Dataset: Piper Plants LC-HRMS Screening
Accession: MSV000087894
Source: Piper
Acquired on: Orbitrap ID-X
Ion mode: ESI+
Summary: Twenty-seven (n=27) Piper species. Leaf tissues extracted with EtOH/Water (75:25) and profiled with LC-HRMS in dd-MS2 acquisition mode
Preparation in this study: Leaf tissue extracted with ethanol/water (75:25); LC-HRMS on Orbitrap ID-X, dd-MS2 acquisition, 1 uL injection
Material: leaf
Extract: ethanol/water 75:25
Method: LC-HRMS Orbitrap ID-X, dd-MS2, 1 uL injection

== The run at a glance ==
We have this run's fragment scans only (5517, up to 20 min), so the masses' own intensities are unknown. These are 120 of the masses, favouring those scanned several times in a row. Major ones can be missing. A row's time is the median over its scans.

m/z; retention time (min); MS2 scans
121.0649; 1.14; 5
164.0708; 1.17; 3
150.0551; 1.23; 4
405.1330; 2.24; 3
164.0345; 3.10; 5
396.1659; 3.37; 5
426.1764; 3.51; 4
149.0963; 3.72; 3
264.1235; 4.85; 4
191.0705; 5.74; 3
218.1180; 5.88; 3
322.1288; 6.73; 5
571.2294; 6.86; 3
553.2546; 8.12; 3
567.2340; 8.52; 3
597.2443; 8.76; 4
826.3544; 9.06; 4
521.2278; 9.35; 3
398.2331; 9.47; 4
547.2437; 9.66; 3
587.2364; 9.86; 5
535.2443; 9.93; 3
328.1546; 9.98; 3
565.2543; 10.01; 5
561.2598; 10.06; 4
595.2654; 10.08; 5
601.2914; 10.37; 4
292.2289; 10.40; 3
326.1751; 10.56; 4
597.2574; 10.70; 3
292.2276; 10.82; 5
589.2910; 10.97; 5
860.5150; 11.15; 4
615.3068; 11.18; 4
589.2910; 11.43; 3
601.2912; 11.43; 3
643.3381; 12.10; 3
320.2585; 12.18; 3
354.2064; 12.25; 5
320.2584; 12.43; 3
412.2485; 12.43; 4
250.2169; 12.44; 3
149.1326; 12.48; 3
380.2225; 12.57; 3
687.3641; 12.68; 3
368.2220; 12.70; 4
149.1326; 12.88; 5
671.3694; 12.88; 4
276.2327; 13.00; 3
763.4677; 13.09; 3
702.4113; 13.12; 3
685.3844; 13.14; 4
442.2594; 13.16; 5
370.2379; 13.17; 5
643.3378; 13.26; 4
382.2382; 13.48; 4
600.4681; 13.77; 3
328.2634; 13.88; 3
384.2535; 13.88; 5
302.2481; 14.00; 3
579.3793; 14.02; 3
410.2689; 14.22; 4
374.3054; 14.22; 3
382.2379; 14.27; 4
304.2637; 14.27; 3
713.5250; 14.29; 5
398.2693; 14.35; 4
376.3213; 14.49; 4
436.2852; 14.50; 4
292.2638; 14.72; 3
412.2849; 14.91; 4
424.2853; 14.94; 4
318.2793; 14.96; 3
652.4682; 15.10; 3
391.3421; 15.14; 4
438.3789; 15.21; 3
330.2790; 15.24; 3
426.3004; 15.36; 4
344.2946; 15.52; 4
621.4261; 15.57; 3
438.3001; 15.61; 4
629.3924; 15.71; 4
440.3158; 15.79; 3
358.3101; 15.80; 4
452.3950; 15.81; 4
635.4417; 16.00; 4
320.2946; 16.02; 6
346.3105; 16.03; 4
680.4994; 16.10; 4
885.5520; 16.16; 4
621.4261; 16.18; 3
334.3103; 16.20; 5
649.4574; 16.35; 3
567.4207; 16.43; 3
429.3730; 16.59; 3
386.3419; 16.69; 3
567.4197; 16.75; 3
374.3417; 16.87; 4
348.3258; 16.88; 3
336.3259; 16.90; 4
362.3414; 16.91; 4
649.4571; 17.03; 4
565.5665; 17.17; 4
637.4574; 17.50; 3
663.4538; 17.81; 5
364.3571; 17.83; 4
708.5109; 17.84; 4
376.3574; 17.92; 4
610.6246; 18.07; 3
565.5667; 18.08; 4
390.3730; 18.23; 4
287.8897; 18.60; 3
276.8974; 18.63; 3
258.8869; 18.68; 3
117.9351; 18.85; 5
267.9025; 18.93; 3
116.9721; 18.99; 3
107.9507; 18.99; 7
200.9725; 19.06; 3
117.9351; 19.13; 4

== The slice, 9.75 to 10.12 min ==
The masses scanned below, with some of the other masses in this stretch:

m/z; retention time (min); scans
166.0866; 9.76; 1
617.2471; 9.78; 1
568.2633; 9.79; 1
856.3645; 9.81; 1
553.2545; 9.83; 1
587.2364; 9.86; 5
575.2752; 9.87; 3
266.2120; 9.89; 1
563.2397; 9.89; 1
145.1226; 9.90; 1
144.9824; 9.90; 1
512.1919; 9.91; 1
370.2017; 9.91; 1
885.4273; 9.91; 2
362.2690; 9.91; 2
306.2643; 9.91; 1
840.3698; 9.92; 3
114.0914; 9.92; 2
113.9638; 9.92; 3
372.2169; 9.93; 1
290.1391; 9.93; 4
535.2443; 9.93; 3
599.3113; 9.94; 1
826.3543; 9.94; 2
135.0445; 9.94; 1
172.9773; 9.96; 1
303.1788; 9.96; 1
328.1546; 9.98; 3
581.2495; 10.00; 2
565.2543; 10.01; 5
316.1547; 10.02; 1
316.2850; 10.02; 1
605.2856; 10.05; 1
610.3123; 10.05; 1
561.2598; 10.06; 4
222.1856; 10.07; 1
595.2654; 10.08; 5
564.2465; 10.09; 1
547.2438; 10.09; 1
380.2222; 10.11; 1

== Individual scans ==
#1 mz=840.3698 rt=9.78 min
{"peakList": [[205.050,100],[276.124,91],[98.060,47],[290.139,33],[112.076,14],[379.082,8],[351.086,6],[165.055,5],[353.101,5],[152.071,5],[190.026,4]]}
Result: By mass alone: 112.076 C6H10NO+, 98.060 C5H8NO+. No confident formula. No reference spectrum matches.

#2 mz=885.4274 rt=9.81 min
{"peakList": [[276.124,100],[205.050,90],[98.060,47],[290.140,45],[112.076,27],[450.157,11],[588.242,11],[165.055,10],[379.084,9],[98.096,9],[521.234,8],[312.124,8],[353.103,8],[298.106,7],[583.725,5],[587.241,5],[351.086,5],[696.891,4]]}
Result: By mass alone: 112.076 C6H10NO+, 98.096 C6H12N+, 98.060 C5H8NO+. No confident formula. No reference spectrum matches.

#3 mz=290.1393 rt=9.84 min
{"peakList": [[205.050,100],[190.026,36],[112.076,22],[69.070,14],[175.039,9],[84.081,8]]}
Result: Composition C16H20NO4+; not identified further.
Fragment ions: 69.070 C5H9+ | 84.081 C5H10N+ | 112.076 C6H10NO+ | 175.039 C10H7O3+ | 190.026 C10H6O4+• | 205.050 C11H9O4+ (C5H11N lost)

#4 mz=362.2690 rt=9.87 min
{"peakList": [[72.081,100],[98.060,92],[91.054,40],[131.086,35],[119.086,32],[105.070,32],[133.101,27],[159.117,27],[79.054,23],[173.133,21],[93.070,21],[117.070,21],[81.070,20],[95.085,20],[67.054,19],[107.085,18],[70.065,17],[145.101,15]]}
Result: Composition C22H36NO3+; not identified further.
Fragment ions: 67.054 C5H7+ | 70.065 C4H8N+ | 72.081 C4H10N+ | 79.054 C6H7+ | 81.070 C6H9+ | 91.054 C7H7+ | 93.070 C7H9+ | 95.085 C7H11+ | 98.060 C5H8NO+ | 105.070 C8H9+ | 107.085 C8H11+ | 117.070 C9H9+ | 119.086 C9H11+ | 131.086 C10H11+ | 133.101 C10H13+ | 145.101 C11H13+ | 159.117 C12H15+ | 173.133 C13H17+

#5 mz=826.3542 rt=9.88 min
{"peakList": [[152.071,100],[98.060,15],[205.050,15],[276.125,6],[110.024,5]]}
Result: By mass alone: 152.071 C8H10NO2+, 110.024 C5H4NO2+, 98.060 C5H8NO+. No confident formula. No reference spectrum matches.

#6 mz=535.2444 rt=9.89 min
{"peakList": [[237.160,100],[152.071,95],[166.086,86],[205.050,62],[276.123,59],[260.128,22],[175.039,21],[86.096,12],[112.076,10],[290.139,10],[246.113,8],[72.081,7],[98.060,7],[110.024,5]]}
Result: Tentative composition C30H35N2O7+. This ion alone may not settle the call.
Fragment ions: 72.081 C4H10N+ | 86.096 C5H12N+ | 98.060 C5H8NO+ | 110.024 C5H4NO2+ | 112.076 C6H10NO+ | 152.071 C8H10NO2+ | 166.086 C9H12NO2+ | 175.039 C10H7O3+ | 205.050 C11H9O4+ | 237.160 C13H21N2O2+ | 246.113 C14H16NO3+ | 260.128 C15H18NO3+ | 276.123 C15H18NO4+ | 290.139 C16H20NO4+

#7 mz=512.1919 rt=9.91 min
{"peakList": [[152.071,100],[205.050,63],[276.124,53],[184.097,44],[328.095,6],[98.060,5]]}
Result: Formula only (level 4): ion C27H30NO9+; adduct uncertain.
Fragment ions: 98.060 C5H8NO+ | 152.071 C8H10NO2+ | 184.097 C9H14NO3+ | 205.050 C11H9O4+ | 276.124 C15H18NO4+

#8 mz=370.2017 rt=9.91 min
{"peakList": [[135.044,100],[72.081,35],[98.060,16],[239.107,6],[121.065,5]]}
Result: Composition C22H28NO4+; not identified further.
Fragment ions: 72.081 C4H10N+ | 98.060 C5H8NO+ | 121.065 C8H9O+ | 135.044 C8H7O2+ | 239.107 C16H15O2+

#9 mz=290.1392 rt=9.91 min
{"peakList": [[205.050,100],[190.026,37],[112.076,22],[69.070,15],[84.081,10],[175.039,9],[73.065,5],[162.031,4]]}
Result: Composition C16H20NO4+; not identified further.
Fragment ions: 69.070 C5H9+ | 73.065 C4H9O+ | 84.081 C5H10N+ | 112.076 C6H10NO+ | 175.039 C10H7O3+ | 190.026 C10H6O4+• | 205.050 C11H9O4+ (C5H11N lost)

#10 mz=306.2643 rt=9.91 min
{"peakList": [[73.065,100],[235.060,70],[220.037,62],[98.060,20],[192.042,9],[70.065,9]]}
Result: By mass alone: 98.060 C5H8NO+, 73.065 C4H9O+, 70.065 C4H8N+. No confident formula. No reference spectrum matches.

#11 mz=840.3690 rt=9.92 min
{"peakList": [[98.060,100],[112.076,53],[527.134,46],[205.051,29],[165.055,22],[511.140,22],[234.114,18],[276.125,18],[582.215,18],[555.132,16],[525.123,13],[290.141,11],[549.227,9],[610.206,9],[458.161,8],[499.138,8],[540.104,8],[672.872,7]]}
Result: By mass alone: 112.076 C6H10NO+, 98.060 C5H8NO+. No confident formula. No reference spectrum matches.

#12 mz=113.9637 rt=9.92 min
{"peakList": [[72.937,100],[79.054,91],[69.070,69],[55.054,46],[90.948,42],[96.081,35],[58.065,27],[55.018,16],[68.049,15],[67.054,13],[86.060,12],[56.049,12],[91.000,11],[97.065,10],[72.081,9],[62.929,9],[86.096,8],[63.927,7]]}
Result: No confident formula. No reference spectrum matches.

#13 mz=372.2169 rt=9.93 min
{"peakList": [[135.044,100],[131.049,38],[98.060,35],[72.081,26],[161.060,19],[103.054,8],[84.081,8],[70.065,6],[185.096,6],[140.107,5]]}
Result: Composition C22H30NO4+; not identified further.
Fragment ions: 70.065 C4H8N+ | 72.081 C4H10N+ | 84.081 C5H10N+ | 98.060 C5H8NO+ | 103.054 C8H7+ | 131.049 C9H7O+ | 135.044 C8H7O2+ | 140.107 C8H14NO+ | 161.060 C10H9O2+ | 185.096 C13H13O+

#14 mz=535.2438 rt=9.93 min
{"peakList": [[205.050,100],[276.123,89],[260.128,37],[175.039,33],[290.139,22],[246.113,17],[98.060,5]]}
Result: Tentative composition C30H35N2O7+.
Fragment ions: 98.060 C5H8NO+ | 175.039 C10H7O3+ | 205.050 C11H9O4+ | 246.113 C14H16NO3+ | 260.128 C15H18NO3+ | 276.123 C15H18NO4+ | 290.139 C16H20NO4+

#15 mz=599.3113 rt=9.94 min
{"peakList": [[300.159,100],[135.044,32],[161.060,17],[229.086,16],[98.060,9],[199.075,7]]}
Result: Tentative composition C36H43N2O6+.
Fragment ions: 98.060 C5H8NO+ | 135.044 C8H7O2+ | 161.060 C10H9O2+ | 199.075 C13H11O2+ | 229.086 C14H13O3+ | 300.159 C18H22NO3+

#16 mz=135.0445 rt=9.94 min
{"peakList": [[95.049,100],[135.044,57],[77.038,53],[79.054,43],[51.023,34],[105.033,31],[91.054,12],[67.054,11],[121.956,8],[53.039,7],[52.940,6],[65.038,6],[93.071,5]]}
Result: Composition C8H7O2+; not identified further. Possibly formed in the source.
Fragment ions: 51.023 C4H3+ (C4H4O2 lost) | 53.039 C4H5+ (C4H2O2 lost) | 65.038 C5H5+ (C3H2O2 lost) | 77.038 C6H5+ (C2H2O2 lost) | 79.054 C6H7+ (C2O2 lost) | 91.054 C7H7+ (CO2 lost) | 105.033 C7H5O+ (CH2O lost) | 135.044 C8H7O2+ (precursor)

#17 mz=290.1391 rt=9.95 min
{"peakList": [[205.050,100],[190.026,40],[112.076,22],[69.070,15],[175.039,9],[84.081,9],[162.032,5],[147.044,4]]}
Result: Composition C16H20NO4+; not identified further.
Fragment ions: 69.070 C5H9+ | 84.081 C5H10N+ | 112.076 C6H10NO+ | 147.044 C9H7O2+ | 175.039 C10H7O3+ | 190.026 C10H6O4+• | 205.050 C11H9O4+ (C5H11N lost)

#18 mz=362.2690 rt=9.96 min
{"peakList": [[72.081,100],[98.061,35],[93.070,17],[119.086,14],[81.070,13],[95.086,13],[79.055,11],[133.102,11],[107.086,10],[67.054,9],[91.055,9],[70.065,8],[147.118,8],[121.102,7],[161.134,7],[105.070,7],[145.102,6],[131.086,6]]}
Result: Composition C22H36NO3+; not identified further.
Fragment ions: 67.054 C5H7+ | 70.065 C4H8N+ | 72.081 C4H10N+ | 79.055 C6H7+ | 81.070 C6H9+ | 91.055 C7H7+ | 93.070 C7H9+ | 95.086 C7H11+ | 98.061 C5H8NO+ | 105.070 C8H9+ | 107.086 C8H11+ | 119.086 C9H11+ | 121.102 C9H13+ | 131.086 C10H11+

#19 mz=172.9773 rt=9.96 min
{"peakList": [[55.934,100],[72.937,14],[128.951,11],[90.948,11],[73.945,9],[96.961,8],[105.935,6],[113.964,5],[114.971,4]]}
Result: Reads as inorganic or metal-containing ion.

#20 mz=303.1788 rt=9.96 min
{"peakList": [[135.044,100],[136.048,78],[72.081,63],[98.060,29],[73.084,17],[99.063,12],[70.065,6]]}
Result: Tentatively Piperamide-C7:1, O=C(CCCCC=Cc1ccc2c(c1)OCO2)N1CCCC1 (C18H23NO3, [M+H]+). The selected precursor is its M+1 isotope peak.

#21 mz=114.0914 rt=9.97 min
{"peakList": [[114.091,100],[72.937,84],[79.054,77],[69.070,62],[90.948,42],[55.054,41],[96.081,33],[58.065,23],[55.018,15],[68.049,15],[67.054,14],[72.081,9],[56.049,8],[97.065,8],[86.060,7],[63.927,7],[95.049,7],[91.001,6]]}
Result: C6H12NO+; most likely C6H11NO as [M+H]+. No structure assigned.
Fragment ions: 55.018 C3H3O+ (C3H9N lost) | 55.054 C4H7+ (C2H5NO lost) | 56.049 C3H6N+ (C3H6O lost) | 58.065 C3H8N+ (C3H4O lost) | 67.054 C5H7+ (CH5NO lost) | 68.049 C4H6N+ (C2H6O lost) | 69.070 C5H9+ (CH3NO lost) | 72.081 C4H10N+ (C2H2O lost) | 79.054 C6H7+ (H2O + NH3 lost) | 86.060 C4H8NO+ (C2H4 lost) | 96.081 C6H10N+ (H2O lost) | 97.065 C6H9O+ (NH3 lost) | 114.091 C6H12NO+ (precursor)
Ranked candidates: Caprolactam, OC1=NCCCCC1 as [M+H]+ (0.12) | Aminocaproic acid, NCCCCCC(=O)O as [M+H-H2O]+ (0.04) | Leucine, CC(C)CC(N)C(=O)O as [M+H-H2O]+ (0.04) | 3-iminohexan-2-one, CCCC(=N)C(C)=O as [M+H]+ (0.03) | none of these (0.77)

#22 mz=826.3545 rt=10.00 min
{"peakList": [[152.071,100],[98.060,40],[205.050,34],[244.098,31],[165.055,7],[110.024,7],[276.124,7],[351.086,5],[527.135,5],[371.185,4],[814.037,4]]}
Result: By mass alone: 152.071 C8H10NO2+, 110.024 C5H4NO2+, 98.060 C5H8NO+. No confident formula. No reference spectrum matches.

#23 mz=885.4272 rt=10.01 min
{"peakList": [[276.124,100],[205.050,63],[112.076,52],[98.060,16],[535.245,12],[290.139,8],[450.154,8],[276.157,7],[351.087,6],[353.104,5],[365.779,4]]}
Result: By mass alone: 112.076 C6H10NO+, 98.060 C5H8NO+. No confident formula. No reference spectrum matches.

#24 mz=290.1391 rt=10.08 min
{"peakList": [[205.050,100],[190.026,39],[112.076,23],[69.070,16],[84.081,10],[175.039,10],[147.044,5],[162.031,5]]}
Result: Composition C16H20NO4+; not identified further.
Fragment ions: 69.070 C5H9+ | 84.081 C5H10N+ | 112.076 C6H10NO+ | 147.044 C9H7O2+ | 175.039 C10H7O3+ | 190.026 C10H6O4+• | 205.050 C11H9O4+ (C5H11N lost)

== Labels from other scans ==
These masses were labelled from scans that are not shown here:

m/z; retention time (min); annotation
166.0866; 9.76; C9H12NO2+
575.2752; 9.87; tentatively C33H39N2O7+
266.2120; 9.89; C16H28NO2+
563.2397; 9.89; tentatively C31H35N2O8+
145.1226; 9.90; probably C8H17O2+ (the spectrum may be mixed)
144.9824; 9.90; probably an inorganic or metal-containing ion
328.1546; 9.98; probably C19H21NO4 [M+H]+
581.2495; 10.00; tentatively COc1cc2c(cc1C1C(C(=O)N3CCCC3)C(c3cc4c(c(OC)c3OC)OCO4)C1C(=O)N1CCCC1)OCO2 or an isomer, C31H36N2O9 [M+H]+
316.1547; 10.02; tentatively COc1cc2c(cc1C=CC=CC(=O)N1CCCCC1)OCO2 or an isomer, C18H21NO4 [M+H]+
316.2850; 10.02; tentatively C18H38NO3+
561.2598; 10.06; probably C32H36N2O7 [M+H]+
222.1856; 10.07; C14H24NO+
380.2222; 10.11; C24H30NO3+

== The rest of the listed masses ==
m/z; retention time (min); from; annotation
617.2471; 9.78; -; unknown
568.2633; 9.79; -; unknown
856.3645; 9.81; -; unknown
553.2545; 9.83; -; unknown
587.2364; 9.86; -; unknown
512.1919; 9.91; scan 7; C27H30NO9+
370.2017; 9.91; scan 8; C22H28NO4+
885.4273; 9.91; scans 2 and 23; unknown
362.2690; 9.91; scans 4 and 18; C22H36NO3+
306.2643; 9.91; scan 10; unknown
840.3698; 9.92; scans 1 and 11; unknown
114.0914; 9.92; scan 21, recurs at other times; probably C6H11NO [M+H]+ (perhaps background, or a peak's tail)
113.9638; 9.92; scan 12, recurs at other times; unknown (perhaps background, or a peak's tail)
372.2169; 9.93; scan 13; C22H30NO4+
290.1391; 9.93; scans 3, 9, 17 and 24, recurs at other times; C16H20NO4+ (perhaps background, or a peak's tail)
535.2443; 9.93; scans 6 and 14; tentatively C30H35N2O7+
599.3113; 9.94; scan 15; tentatively C36H43N2O6+
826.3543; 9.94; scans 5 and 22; unknown
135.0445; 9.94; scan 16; C8H7O2+
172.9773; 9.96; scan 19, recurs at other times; probably an inorganic or metal-containing ion (perhaps background, or a peak's tail)
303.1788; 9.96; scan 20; perhaps an isotope peak of C18H24NO3+
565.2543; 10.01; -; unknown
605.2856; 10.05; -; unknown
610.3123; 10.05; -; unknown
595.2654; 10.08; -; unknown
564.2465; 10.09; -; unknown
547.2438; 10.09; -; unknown